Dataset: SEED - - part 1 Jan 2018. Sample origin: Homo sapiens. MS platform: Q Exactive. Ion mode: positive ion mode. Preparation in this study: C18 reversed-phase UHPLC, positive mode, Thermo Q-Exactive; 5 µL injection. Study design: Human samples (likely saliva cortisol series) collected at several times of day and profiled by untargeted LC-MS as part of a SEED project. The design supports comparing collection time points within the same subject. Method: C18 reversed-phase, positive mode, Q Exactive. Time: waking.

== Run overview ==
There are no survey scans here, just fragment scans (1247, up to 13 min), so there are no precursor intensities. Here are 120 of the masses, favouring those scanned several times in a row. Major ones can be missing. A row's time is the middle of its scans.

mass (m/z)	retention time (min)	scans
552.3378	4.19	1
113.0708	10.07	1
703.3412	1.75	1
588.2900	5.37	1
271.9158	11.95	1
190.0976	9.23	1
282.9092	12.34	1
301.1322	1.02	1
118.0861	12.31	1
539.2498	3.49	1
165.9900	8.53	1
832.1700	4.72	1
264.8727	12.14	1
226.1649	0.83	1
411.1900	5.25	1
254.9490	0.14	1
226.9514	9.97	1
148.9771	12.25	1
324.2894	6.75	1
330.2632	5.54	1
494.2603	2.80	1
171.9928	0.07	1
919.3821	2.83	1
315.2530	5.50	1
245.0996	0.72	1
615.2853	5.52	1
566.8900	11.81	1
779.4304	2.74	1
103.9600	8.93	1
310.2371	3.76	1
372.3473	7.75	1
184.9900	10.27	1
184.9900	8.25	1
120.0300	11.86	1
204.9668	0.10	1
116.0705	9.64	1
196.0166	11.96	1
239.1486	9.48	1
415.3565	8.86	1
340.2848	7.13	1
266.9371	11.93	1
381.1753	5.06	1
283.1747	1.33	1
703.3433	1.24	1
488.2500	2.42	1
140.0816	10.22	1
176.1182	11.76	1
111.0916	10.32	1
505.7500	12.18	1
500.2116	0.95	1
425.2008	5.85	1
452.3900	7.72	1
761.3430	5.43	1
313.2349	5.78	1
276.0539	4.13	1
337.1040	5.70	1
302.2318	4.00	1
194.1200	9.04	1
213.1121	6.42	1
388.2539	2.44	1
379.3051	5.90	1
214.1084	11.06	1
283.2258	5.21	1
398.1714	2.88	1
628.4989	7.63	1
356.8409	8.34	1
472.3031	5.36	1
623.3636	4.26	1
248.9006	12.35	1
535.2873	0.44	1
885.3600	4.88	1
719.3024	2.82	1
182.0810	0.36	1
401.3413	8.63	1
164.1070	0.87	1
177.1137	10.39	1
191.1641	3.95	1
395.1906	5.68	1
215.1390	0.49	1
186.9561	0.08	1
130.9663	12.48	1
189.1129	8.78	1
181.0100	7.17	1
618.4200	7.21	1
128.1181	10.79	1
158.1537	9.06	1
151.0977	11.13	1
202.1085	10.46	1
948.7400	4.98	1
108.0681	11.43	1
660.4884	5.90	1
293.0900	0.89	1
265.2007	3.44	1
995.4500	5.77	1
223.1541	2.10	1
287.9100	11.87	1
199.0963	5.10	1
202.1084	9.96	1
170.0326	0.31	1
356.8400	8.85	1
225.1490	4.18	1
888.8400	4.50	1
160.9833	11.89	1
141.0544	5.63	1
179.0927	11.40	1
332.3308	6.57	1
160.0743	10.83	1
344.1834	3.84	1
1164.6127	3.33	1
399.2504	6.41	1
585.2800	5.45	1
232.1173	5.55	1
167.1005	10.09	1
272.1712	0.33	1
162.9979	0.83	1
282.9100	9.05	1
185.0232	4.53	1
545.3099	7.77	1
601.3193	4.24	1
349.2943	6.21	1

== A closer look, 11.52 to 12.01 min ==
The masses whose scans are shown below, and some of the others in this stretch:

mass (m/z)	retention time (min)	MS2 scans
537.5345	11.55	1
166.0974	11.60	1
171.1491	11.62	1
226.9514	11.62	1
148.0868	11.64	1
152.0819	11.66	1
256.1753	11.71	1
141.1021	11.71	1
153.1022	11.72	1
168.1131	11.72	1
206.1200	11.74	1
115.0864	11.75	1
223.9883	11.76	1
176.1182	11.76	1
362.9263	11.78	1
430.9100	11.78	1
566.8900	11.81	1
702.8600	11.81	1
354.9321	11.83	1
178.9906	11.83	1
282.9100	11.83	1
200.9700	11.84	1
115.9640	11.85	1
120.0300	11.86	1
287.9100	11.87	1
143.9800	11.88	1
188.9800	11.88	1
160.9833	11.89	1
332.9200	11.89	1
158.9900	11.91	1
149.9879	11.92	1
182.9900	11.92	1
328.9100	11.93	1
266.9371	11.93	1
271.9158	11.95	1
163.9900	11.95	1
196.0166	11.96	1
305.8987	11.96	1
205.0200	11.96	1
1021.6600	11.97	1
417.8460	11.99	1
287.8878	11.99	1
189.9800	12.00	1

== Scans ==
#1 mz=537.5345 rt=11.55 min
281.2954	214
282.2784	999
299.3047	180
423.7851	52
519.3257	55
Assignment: Likely N-[2-(hexadecanoylamino)ethyl]hexadecanamide, CCCCCCCCCCCCCCCC(=O)NCCNC(=O)CCCCCCCCCCCCCCC or a close isomer (C34H68N2O2, [M+H]+). Likely class: Fatty Acyls.

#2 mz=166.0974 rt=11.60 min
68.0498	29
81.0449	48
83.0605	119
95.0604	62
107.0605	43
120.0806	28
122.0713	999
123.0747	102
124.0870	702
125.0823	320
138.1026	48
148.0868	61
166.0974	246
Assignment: C8H12N3O+; most likely C8H11N3O as [M+H]+. No structure assigned.
Possible structures for C8H11N3O [M+H]+ (probability): N-[(2-methylpyrimidin-4-yl)methyl]acetamide, CC(=O)NCc1ccnc(C)n1 5%; CC(=O)Cc1cnc(C)nc1N (in silico) 5%; Cc1ncc(CCC=O)c(N)n1 (in silico) 3%; something else 87%

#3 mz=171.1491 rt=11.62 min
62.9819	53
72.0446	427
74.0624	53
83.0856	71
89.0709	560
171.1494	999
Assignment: [M+H]+ of C9H18N2O; a weak lead is 3-Cyclohexyl-1,1-dimethylurea, CN(C)C(=O)NC1CCCCC1 or something close to it.
Possible structures for C9H18N2O [M+H]+ (probability): 3-Cyclohexyl-1,1-dimethylurea, CN(C)C(=O)NC1CCCCC1 33%; something else 67%

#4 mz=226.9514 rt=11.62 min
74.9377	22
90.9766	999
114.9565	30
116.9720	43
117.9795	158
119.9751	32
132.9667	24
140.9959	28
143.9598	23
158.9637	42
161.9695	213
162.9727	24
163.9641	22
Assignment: Likely salt cluster ion.

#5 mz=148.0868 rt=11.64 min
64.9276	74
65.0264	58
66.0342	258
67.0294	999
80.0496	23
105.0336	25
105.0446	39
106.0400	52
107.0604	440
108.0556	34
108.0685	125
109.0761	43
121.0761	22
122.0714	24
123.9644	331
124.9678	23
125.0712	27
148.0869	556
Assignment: Best ion formula, uncertain: C8H10N3+.

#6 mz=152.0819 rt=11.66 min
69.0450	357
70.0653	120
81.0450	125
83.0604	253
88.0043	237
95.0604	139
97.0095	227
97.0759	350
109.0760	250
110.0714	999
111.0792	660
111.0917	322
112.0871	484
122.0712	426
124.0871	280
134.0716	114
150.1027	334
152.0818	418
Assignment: C7H10N3O+; most likely C7H9N3O as [M+H]+. No structure assigned.

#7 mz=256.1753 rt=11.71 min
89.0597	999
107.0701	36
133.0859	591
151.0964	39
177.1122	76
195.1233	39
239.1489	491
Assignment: Likely pentaethylene glycol, OCCOCCOCCOCCOCCO or a close isomer (C10H22O6, [M+NH4]+). Likely class: Organooxygen compounds.
Possible structures for C10H22O6 [M+NH4]+ (probability): pentaethylene glycol, OCCOCCOCCOCCOCCO 46%; something else 54%

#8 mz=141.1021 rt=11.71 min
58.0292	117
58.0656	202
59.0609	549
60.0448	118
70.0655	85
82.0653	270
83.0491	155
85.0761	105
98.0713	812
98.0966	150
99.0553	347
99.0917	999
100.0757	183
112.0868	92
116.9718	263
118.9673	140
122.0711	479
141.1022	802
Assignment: C7H13N2O+; most likely C7H12N2O as [M+H]+. No structure assigned.

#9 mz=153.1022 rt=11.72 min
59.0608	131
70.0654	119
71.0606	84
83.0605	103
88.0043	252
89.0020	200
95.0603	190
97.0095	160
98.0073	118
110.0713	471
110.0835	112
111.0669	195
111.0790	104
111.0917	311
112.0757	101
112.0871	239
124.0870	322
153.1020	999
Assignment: Best ion formula, uncertain: C8H13N2O+.

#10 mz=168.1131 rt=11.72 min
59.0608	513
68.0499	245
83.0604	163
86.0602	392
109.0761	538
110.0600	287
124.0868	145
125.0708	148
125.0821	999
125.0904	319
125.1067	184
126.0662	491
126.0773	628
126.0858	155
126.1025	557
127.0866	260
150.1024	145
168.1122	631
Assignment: Ion formula C8H14N3O+; adduct and structure open.

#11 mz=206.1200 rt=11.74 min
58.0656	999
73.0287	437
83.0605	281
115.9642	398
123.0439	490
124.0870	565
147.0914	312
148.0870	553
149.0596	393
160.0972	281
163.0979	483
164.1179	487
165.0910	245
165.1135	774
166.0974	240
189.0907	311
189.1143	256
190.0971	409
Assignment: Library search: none. No formula scored well. Low-mass fragments fit 73.0287 C3H5O2+, 58.0656 C3H8N+.

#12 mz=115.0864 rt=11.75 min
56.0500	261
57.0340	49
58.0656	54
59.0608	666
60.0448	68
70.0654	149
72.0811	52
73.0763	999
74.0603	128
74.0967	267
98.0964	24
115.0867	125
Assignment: C5H11N2O+; most likely C5H10N2O as [M+H]+. No structure assigned.
Possible structures for C5H10N2O [M+H]+ (probability): N-(1-aminopropylidene)acetamide, CCC(N)=NC(C)=O 6%; N-ethanimidoyl-N-methylacetamide, CC(=N)N(C)C(C)=O 5%; something else 89%

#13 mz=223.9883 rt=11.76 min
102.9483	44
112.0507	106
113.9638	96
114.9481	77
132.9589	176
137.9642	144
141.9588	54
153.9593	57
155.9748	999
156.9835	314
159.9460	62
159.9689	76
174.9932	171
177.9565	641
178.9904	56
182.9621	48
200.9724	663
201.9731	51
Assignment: Likely inorganic or metal-containing ion.

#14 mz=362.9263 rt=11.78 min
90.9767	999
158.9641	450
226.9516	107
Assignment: Likely salt cluster ion.

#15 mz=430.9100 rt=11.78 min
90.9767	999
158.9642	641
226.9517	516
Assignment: Likely salt cluster ion.

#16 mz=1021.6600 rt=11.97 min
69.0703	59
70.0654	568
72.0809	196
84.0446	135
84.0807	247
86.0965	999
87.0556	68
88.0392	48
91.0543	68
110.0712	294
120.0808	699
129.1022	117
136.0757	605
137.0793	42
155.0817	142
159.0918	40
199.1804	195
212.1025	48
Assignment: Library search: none. No formula scored well. Low-mass fragments fit 136.0757 C8H10NO+, 120.0808 C8H10N+, 110.0712 C5H8N3+, 86.0965 C5H12N+, 70.0654 C4H8N+.

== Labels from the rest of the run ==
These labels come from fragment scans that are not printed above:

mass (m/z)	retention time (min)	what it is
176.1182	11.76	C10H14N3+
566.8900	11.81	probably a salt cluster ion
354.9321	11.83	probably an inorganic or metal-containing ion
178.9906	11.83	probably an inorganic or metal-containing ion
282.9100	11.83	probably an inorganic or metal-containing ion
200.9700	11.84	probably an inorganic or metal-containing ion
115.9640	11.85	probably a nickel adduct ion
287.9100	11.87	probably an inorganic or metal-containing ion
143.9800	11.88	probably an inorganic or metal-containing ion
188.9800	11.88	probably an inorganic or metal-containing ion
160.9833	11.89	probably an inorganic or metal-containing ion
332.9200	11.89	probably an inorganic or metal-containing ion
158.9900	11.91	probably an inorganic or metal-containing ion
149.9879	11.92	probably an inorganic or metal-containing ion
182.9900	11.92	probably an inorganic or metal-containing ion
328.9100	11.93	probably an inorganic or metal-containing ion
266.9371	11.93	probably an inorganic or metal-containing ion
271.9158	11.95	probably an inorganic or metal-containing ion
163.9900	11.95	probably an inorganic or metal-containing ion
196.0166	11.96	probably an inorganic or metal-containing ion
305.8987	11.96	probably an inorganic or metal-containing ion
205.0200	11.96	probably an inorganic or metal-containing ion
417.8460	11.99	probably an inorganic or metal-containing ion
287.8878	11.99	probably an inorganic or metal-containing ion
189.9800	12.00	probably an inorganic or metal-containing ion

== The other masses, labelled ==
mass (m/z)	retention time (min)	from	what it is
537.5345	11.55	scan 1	likely N-[2-(hexadecanoylamino)ethyl]hexadecanamide or an isomer, C34H68N2O2 [M+H]+, usually a lab contaminant
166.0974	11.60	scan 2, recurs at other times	probably C8H11N3O [M+H]+ (perhaps background, or a peak's tail)
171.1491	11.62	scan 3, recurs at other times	tentatively 3-Cyclohexyl-1,1-dimethylurea or an isomer, C9H18N2O [M+H]+ (perhaps background, or a peak's tail)
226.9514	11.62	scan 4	probably a salt cluster ion
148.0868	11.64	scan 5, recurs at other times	tentatively C8H10N3+ (perhaps background, or a peak's tail)
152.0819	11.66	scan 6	probably C7H9N3O [M+H]+
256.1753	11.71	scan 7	likely pentaethylene glycol or an isomer, C10H22O6 [M+NH4]+, usually a lab contaminant
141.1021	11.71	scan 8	probably C7H12N2O [M+H]+
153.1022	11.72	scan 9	tentatively C8H13N2O+
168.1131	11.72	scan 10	C8H14N3O+
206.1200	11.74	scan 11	not assigned
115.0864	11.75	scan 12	probably C5H10N2O [M+H]+
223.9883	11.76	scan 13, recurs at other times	probably an inorganic or metal-containing ion (perhaps background, or a peak's tail)
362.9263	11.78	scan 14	probably a salt cluster ion
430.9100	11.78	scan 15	probably a salt cluster ion
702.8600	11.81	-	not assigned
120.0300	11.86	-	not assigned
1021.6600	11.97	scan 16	not assigned